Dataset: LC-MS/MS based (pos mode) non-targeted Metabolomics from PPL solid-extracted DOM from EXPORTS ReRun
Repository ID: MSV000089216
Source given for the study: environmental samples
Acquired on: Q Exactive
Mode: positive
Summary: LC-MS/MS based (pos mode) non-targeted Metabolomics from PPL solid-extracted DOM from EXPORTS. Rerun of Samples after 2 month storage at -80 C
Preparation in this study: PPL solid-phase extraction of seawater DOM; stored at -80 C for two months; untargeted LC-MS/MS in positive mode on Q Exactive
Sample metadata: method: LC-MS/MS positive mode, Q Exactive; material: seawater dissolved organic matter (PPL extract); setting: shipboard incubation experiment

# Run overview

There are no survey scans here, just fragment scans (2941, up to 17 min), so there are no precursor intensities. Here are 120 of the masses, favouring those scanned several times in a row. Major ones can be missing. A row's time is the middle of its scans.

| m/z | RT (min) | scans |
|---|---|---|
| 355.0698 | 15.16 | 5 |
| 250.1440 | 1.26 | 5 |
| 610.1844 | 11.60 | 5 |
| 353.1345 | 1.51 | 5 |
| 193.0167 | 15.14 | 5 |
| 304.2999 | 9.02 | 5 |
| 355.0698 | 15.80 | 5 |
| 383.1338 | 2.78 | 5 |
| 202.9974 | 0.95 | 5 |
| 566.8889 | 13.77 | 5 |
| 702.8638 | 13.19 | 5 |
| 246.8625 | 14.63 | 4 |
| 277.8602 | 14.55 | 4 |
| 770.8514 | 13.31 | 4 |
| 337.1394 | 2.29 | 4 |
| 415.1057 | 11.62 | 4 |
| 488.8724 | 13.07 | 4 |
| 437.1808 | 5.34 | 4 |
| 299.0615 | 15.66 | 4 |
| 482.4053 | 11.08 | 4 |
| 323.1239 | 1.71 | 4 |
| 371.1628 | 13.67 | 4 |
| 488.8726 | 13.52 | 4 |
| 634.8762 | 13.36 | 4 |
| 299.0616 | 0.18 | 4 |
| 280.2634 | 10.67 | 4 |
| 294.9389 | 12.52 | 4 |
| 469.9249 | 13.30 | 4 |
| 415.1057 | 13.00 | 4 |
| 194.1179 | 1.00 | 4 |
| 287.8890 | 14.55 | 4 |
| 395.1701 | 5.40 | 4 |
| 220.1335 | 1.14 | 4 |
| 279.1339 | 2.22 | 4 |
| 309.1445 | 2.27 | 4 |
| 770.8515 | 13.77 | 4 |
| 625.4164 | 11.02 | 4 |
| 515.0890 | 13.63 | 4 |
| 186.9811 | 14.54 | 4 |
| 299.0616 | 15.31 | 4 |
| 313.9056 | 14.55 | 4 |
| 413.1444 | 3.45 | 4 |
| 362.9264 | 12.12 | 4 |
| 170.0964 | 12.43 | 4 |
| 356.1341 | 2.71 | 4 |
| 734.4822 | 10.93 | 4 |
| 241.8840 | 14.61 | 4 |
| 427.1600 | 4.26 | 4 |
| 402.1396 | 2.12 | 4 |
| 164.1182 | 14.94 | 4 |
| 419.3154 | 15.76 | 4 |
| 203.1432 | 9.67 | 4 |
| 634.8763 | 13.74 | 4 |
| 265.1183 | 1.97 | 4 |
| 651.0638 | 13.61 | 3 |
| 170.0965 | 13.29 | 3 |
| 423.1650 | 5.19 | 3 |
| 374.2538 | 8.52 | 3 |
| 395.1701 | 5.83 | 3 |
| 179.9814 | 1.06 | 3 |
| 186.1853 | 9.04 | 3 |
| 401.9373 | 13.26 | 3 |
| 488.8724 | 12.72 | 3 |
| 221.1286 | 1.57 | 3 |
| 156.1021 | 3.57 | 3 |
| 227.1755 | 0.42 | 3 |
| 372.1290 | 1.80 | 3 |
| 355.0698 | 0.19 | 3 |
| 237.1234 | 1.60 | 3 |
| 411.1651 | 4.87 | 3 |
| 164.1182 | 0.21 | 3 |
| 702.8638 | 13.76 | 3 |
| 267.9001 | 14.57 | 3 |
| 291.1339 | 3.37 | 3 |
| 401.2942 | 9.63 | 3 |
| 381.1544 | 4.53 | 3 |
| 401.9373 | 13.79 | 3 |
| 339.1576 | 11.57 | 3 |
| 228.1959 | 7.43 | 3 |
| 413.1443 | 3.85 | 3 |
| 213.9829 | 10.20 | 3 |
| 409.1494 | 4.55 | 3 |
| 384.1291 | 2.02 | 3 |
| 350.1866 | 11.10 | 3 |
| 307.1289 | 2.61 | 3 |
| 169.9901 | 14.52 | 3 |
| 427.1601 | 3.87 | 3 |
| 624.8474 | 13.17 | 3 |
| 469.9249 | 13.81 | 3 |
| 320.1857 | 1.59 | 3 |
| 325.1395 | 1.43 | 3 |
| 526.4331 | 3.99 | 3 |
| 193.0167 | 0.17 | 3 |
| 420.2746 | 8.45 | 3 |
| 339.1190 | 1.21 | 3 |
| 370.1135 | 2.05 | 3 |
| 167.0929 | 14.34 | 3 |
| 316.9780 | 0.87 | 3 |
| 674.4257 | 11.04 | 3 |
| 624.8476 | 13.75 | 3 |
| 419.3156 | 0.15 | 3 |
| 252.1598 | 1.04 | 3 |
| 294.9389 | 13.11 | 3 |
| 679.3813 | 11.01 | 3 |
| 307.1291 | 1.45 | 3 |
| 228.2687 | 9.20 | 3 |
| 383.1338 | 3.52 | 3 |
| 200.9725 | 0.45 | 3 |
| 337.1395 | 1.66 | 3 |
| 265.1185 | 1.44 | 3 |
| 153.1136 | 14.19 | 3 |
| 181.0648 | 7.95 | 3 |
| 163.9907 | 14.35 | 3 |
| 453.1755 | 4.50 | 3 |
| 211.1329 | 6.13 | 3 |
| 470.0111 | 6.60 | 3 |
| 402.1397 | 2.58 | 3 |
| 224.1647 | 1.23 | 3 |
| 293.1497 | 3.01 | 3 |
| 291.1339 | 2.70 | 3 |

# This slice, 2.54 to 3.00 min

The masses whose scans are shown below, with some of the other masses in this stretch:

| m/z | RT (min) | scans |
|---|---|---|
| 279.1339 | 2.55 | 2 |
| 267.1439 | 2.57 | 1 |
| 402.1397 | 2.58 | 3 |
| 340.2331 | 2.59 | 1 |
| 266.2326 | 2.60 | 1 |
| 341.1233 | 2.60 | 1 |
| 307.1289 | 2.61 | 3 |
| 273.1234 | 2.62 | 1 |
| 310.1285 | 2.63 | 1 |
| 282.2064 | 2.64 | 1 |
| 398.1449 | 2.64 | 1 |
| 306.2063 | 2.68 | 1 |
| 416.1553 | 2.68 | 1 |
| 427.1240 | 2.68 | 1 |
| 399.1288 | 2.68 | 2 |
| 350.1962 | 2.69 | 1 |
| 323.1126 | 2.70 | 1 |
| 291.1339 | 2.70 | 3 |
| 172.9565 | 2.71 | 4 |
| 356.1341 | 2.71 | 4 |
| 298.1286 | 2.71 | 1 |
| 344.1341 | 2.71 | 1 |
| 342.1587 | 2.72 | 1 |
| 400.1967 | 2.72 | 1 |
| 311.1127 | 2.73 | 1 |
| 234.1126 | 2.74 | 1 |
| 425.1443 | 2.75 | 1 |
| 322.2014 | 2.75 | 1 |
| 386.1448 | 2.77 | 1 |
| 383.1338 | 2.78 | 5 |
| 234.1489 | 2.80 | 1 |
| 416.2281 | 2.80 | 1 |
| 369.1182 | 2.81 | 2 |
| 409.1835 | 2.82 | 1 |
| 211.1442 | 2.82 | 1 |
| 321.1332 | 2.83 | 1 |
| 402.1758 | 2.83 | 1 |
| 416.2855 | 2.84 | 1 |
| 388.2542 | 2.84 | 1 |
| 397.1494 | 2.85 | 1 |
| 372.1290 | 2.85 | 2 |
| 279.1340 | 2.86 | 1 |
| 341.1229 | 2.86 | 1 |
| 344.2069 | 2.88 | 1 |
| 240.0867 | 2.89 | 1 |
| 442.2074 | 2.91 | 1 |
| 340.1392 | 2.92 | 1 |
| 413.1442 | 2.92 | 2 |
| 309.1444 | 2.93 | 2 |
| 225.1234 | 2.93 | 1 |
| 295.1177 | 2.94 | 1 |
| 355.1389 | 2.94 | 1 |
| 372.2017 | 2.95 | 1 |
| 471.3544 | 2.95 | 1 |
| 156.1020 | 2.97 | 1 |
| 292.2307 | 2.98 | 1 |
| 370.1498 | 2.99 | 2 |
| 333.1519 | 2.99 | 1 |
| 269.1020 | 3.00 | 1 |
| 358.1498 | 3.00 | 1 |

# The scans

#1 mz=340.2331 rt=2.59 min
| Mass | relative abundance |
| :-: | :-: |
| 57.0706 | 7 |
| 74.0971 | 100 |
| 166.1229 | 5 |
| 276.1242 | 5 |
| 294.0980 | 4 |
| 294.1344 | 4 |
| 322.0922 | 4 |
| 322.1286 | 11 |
Fragments with one fitting formula: 74.0971 C4H12N+. Tentative formulas, best first: C15H34NO7+ 0.13.

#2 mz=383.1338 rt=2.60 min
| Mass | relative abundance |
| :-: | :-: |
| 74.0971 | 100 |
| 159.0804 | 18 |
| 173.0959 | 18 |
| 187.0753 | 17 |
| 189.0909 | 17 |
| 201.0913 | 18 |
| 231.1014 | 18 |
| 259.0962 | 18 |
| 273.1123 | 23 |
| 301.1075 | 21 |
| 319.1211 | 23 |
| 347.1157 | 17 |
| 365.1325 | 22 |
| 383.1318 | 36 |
C18H23O9+; most likely C18H22O9 as [M+H]+. No structure assigned.
Annotated peaks:
  m/z 159.0804 C11H11O+
  m/z 173.0959 C12H13O+
  m/z 187.0753 C12H11O2+
  m/z 189.0909 C12H13O2+
  m/z 201.0913 C13H13O2+
  m/z 231.1014 C14H15O3+
  m/z 273.1123 C16H17O4+
  m/z 301.1075 C17H17O5+
  m/z 383.1318 C18H23O9+ (precursor)

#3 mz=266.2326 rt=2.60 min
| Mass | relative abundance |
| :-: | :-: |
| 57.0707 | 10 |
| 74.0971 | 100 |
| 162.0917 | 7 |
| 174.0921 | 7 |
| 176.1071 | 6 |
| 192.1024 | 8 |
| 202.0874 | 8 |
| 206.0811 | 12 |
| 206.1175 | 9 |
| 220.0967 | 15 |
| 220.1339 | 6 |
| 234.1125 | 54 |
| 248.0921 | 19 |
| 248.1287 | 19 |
Best ion formula, uncertain: C13H32NO4+. This spectrum alone may not be enough to confirm it.

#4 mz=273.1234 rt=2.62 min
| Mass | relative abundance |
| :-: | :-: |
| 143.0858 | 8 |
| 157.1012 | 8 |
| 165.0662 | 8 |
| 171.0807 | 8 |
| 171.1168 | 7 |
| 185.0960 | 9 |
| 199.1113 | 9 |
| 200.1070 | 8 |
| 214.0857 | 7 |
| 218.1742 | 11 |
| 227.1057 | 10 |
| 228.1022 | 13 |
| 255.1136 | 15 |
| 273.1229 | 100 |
Ion formula C15H17N2O3+; adduct and structure open.
Annotated peaks:
  m/z 143.0858 C11H11+
  m/z 157.1012 C12H13+
  m/z 165.0662 C8H9N2O2+
  m/z 171.0807 C12H11O+
  m/z 171.1168 C13H15+
  m/z 185.0960 C13H13O+ (loss of C2H4N2O2)
  m/z 200.1070 C13H14NO+ (loss of C2H3NO2)
  m/z 228.1022 C14H14NO2+ (loss of CH3NO)
  m/z 255.1136 C15H15N2O2+ (loss of H2O)
  m/z 273.1229 C15H17N2O3+ (precursor)

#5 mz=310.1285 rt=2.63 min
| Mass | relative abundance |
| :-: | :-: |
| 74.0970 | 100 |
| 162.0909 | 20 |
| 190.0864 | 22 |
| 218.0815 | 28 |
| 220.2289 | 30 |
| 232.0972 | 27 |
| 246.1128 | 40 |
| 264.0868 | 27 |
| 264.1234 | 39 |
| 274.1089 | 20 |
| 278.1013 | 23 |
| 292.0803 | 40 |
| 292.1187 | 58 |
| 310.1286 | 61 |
C15H20NO6+; most likely C15H19NO6 as [M+H]+. No structure assigned.
Annotated peaks:
  m/z 74.0970 C4H12N+
  m/z 162.0909 C10H12NO+
  m/z 190.0864 C11H12NO2+
  m/z 218.0815 C12H12NO3+ (loss of C3H8O3)
  m/z 232.0972 C13H14NO3+ (loss of C2H6O3)
  m/z 246.1128 C14H16NO3+ (loss of CH2O2 + H2O)
  m/z 264.0868 C13H14NO5+ (loss of C2H6O)
  m/z 264.1234 C14H18NO4+ (loss of CH2O2)
  m/z 274.1089 C15H16NO4+ (loss of 2 H2O)
  m/z 292.1187 C15H18NO5+ (loss of H2O)
  m/z 310.1286 C15H20NO6+ (precursor)

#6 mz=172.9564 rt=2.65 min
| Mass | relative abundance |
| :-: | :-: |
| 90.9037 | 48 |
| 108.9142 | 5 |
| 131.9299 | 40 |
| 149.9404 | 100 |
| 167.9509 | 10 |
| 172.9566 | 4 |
Reads as inorganic or metal-containing ion.

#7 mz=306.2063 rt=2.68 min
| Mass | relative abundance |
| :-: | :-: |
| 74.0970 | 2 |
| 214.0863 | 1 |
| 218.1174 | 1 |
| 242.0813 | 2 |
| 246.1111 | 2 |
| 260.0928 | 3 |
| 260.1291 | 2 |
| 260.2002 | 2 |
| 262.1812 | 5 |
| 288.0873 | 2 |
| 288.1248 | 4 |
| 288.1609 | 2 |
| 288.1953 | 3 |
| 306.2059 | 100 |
Ion formula C18H28NO3+; adduct and structure open.

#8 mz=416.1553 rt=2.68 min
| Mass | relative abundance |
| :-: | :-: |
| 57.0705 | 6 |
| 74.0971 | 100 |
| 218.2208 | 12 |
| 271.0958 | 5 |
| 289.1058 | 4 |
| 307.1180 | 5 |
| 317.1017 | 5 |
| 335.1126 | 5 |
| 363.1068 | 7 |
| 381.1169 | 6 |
Best ion formula, uncertain: C18H26NO10+. A better scan would help confirm this.
Annotated peaks:
  m/z 57.0705 C4H9+
  m/z 307.1180 C16H19O6+
  m/z 335.1126 C17H19O7+

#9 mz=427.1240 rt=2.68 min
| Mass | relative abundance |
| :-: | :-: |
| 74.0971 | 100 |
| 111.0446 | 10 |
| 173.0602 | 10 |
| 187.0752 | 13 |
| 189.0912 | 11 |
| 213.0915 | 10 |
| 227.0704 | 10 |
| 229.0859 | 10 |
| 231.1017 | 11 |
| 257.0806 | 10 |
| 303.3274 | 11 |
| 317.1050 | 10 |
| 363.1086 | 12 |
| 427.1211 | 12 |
Precursor loses CH2O2 + H2O to 363.1086. Fragments with one fitting formula: 111.0446 C6H7O2+, 74.0971 C4H12N+.

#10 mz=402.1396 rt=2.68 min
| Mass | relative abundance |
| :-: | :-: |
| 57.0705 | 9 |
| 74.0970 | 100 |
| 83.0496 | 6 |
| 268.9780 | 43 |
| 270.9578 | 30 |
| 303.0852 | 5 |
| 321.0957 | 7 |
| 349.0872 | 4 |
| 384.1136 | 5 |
Fragments with one fitting formula: 83.0496 C5H7O+, 74.0970 C4H12N+, 57.0705 C4H9+.

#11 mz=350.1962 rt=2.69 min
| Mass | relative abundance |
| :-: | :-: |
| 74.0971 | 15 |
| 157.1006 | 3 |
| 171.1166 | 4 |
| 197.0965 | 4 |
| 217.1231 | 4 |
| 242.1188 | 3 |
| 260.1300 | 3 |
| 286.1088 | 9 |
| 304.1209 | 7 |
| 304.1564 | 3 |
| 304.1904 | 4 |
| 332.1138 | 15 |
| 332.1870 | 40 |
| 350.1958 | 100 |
Best ion formula, uncertain: C19H28NO5+.
Annotated peaks:
  m/z 74.0971 C4H12N+
  m/z 157.1006 C12H13+
  m/z 171.1166 C13H15+
  m/z 217.1231 C14H17O2+
  m/z 332.1870 C19H26NO4+ (loss of H2O)
  m/z 350.1958 C19H28NO5+ (precursor)

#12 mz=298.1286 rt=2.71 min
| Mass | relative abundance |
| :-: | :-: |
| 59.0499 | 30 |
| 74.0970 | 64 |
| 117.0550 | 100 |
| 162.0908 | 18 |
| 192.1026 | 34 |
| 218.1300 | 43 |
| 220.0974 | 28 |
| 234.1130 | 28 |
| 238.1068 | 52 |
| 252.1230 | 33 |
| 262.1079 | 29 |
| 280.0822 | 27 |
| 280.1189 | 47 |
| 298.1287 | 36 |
C14H20NO6+; most likely C14H19NO6 as [M+H]+. No structure assigned.
Annotated peaks:
  m/z 59.0499 C3H7O+
  m/z 74.0970 C4H12N+
  m/z 117.0550 C5H9O3+
  m/z 192.1026 C11H14NO2+
  m/z 220.0974 C12H14NO3+ (loss of C2H6O3)
  m/z 234.1130 C13H16NO3+ (loss of CH2O2 + H2O)
  m/z 252.1230 C13H18NO4+ (loss of CH2O2)
  m/z 262.1079 C14H16NO4+ (loss of 2 H2O)
  m/z 280.1189 C14H18NO5+ (loss of H2O)
  m/z 298.1287 C14H20NO6+ (precursor)

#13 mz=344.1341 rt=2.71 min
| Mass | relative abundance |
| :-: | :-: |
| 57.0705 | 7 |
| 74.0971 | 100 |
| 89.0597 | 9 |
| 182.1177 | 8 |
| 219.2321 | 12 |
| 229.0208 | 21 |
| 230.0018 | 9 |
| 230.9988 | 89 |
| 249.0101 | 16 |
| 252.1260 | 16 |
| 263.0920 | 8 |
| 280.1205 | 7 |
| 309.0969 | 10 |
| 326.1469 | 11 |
Ion formula C15H22NO8+; adduct and structure open. A better scan would help confirm this.

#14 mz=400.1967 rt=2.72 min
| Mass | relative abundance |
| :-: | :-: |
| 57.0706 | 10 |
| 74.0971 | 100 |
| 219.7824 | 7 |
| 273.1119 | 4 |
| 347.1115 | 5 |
Best ion formula, uncertain: C19H30NO8+.
Annotated peaks:
  m/z 57.0706 C4H9+

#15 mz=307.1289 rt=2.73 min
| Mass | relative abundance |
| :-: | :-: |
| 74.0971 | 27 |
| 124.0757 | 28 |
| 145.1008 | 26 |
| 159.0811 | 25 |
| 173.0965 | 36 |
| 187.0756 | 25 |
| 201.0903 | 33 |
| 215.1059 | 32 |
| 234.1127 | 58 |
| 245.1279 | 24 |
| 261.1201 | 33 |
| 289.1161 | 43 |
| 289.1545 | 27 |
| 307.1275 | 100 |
Fragments with one fitting formula: 124.0757 C7H10NO+, 74.0971 C4H12N+.

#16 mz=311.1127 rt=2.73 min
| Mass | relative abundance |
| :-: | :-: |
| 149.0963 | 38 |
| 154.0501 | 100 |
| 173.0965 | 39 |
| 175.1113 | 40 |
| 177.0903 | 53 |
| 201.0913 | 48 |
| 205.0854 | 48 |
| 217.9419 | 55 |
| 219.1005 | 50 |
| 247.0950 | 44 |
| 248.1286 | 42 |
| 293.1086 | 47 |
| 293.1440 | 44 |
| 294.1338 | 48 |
C15H19O7+; most likely C15H18O7 as [M+H]+. No structure assigned.
Annotated peaks:
  m/z 149.0963 C10H13O+
  m/z 173.0965 C12H13O+
  m/z 175.1113 C12H15O+
  m/z 201.0913 C13H13O2+

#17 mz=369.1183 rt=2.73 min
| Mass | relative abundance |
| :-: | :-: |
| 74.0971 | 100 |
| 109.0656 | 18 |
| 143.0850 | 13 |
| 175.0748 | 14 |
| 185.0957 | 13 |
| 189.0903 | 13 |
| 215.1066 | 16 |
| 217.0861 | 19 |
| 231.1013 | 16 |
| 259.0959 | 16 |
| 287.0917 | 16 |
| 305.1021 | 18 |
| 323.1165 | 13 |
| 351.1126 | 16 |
C17H21O9+; most likely C17H20O9 as [M+H]+. No structure assigned.
Annotated peaks:
  m/z 109.0656 C7H9O+
  m/z 143.0850 C11H11+
  m/z 185.0957 C13H13O+
  m/z 215.1066 C14H15O2+
  m/z 217.0861 C13H13O3+
  m/z 231.1013 C14H15O3+
  m/z 287.0917 C16H15O5+
  m/z 305.1021 C16H17O6+ (loss of CH2O2 + H2O)

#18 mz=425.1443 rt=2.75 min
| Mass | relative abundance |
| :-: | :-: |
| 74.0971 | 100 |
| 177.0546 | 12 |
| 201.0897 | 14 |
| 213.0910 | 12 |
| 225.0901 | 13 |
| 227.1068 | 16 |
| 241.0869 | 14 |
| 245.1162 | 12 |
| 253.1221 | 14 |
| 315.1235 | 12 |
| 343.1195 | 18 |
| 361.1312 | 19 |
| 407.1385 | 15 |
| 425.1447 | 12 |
Best ion formula, uncertain: C20H25O10+. Another ion of the same compound would help confirm this.

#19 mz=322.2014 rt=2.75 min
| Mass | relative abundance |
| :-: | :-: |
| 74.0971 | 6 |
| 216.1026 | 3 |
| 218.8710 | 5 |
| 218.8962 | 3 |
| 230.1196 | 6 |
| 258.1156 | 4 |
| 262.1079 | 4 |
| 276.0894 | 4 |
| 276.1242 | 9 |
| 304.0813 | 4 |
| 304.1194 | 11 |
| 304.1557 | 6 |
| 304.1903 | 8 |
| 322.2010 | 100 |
Best ion formula, uncertain: C18H28NO4+.

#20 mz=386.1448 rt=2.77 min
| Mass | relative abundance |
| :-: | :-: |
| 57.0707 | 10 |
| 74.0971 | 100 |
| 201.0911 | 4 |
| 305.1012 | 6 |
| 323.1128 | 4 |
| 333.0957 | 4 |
Appears at about the same time as scan 17, and the two masses fit one molecule, C17H20O9, as [M+H]+ there and [M+NH4]+ here. So this ion is probably C17H24NO9+.
Annotated peaks:
  m/z 57.0707 C4H9+
  m/z 201.0911 C13H13O2+
  m/z 323.1128 C16H19O7+ (loss of CH5NO2)

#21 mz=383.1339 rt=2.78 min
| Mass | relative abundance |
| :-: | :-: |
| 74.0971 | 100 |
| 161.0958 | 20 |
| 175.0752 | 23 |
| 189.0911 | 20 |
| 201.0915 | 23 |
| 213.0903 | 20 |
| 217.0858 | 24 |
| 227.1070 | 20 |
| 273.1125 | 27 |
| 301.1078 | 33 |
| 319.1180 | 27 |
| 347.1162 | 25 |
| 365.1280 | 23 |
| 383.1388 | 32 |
C18H23O9+; most likely C18H22O9 as [M+H]+. No structure assigned.
Annotated peaks:
  m/z 161.0958 C11H13O+
  m/z 175.0752 C11H11O2+
  m/z 189.0911 C12H13O2+
  m/z 201.0915 C13H13O2+
  m/z 217.0858 C13H13O3+
  m/z 227.1070 C15H15O2+
  m/z 273.1125 C16H17O4+
  m/z 301.1078 C17H17O5+
  m/z 319.1180 C17H19O6+ (loss of CH2O2 + H2O)
  m/z 383.1388 C18H23O9+ (precursor)

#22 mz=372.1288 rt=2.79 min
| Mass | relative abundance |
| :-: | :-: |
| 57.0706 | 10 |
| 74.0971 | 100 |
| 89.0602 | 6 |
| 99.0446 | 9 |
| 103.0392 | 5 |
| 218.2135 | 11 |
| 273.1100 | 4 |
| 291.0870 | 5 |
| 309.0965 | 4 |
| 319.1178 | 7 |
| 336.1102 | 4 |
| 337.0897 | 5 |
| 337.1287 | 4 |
Best ion formula, uncertain: C16H22NO9+.
Annotated peaks:
  m/z 57.0706 C4H9+
  m/z 89.0602 C4H9O2+
  m/z 99.0446 C5H7O2+
  m/z 103.0392 C4H7O3+
  m/z 291.0870 C15H15O6+

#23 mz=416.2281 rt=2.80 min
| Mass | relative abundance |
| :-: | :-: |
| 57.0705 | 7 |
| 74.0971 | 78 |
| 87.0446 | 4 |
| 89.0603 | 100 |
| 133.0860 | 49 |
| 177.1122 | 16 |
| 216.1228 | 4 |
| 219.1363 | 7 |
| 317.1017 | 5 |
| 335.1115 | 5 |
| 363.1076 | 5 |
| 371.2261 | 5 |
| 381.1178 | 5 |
Tentative formulas, best first: C20H34NO8+ 0.73. Under C20H34NO8+: fragments: 216.1228 C10H18NO4+, 177.1122 C8H17O4+, 133.0860 C6H13O3+, 89.0603 C4H9O2+, 87.0446 C4H7O2+, 57.0705 C4H9+.

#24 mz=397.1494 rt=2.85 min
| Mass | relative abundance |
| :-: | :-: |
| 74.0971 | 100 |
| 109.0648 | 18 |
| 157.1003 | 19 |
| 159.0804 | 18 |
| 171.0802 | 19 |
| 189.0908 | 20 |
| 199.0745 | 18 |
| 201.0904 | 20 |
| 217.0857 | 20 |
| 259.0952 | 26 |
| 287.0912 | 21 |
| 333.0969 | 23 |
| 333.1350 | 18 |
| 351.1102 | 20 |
Best ion formula, uncertain: C19H25O9+.

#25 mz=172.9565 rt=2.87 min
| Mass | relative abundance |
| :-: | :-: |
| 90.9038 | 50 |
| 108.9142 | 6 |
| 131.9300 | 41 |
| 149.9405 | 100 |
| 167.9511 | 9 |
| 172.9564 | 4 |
Reads as inorganic or metal-containing ion.

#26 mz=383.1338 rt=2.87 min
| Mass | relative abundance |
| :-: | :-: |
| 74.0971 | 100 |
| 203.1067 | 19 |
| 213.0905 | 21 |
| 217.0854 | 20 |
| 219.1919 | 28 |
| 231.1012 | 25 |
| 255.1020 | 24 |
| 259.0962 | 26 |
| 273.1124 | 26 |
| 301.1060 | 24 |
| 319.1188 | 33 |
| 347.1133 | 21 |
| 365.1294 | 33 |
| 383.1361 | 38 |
Ion formula C18H23O9+; adduct and structure open. A better scan would help confirm this.

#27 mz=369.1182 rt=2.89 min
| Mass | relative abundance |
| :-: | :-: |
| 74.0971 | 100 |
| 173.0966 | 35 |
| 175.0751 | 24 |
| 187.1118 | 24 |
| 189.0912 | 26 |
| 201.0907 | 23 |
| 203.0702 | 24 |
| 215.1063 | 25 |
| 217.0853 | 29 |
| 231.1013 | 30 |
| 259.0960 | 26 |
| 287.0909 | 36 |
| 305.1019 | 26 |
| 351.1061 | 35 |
C17H21O9+; most likely C17H20O9 as [M+H]+. No structure assigned.
Annotated peaks:
  m/z 173.0966 C12H13O+
  m/z 175.0751 C11H11O2+
  m/z 187.1118 C13H15O+
  m/z 189.0912 C12H13O2+
  m/z 201.0907 C13H13O2+
  m/z 203.0702 C12H11O3+
  m/z 215.1063 C14H15O2+
  m/z 231.1013 C14H15O3+
  m/z 305.1019 C16H17O6+ (loss of CH2O2 + H2O)

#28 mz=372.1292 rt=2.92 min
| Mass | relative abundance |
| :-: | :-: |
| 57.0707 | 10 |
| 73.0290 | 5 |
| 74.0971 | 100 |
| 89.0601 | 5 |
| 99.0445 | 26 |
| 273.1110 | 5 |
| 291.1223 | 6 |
Best ion formula, uncertain: C16H22NO9+.
Annotated peaks:
  m/z 57.0707 C4H9+
  m/z 73.0290 C3H5O2+
  m/z 89.0601 C4H9O2+
  m/z 99.0445 C5H7O2+

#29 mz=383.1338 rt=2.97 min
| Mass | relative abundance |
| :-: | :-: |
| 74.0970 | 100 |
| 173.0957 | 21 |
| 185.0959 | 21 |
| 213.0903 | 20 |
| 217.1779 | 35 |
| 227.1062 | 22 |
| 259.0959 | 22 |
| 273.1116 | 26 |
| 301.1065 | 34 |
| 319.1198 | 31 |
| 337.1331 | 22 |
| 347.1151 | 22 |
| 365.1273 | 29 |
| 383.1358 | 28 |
Ion formula C18H23O9+; adduct and structure open. A better scan would help confirm this.

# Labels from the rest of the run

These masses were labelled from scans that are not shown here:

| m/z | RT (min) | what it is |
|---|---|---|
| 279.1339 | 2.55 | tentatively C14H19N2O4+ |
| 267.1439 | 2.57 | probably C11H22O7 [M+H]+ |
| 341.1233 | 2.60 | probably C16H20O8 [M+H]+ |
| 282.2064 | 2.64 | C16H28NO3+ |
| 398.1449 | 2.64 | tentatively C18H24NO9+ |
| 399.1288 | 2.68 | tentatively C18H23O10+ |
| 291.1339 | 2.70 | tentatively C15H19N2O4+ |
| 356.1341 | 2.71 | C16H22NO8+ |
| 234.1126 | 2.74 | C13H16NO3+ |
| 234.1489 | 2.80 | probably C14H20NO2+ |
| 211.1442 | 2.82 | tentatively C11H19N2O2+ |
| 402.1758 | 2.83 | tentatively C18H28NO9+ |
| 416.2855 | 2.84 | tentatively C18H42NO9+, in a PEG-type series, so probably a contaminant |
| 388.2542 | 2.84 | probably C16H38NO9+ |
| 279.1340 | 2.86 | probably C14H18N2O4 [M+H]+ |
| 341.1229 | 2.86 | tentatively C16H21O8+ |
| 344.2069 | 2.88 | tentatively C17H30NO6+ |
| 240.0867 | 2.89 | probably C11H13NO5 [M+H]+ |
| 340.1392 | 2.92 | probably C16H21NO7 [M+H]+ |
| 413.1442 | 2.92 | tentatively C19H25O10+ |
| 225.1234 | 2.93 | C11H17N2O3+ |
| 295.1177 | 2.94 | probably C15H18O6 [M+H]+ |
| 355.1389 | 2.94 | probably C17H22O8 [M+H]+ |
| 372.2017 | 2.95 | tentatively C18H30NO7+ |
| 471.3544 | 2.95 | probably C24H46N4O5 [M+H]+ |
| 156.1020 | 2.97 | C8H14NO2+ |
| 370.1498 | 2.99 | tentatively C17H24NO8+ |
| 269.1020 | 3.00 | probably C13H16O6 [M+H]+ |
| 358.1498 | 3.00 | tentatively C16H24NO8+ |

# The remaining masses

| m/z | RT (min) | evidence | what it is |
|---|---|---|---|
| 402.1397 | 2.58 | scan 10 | not assigned |
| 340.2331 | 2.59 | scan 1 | not assigned |
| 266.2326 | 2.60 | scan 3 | tentatively C13H32NO4+ |
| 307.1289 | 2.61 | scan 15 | not assigned |
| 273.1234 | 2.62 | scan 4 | C15H17N2O3+ |
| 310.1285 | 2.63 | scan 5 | probably C15H19NO6 [M+H]+ |
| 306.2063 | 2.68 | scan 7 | probably C18H28NO3+ |
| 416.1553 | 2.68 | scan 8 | tentatively C18H26NO10+ |
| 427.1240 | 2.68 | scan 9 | not assigned |
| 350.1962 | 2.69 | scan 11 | tentatively C19H28NO5+ |
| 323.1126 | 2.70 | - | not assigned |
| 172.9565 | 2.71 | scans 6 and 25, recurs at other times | probably an inorganic or metal-containing ion (perhaps background, or a peak's tail) |
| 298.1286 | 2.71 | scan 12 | probably C14H19NO6 [M+H]+ |
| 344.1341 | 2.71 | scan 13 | probably C15H22NO8+ |
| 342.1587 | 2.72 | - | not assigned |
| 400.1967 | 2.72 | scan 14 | tentatively C19H30NO8+ |
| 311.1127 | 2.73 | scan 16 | probably C15H18O7 [M+H]+ |
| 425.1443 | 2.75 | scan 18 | tentatively C20H25O10+ |
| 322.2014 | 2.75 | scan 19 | tentatively C18H28NO4+ |
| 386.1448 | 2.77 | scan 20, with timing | probably [M+NH4]+ of the molecule that gives 369.1182 (C17H20O9) |
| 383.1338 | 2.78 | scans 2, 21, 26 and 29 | probably C18H22O9 [M+H]+ |
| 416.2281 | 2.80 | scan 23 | not assigned |
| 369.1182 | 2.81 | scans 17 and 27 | probably C17H20O9 [M+H]+ |
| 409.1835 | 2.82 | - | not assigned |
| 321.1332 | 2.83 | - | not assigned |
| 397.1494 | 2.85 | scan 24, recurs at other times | tentatively C19H25O9+ (perhaps background, or a peak's tail) |
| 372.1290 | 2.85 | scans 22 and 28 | tentatively C16H22NO9+ |
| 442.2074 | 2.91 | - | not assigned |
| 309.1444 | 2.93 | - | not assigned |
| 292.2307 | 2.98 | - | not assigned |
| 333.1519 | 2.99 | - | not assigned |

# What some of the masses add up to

- At 2.81 min, 2 masses probably come from one molecule, C17H20O9: 369.1182 [M+H]+ and 386.1448 [M+NH4]+.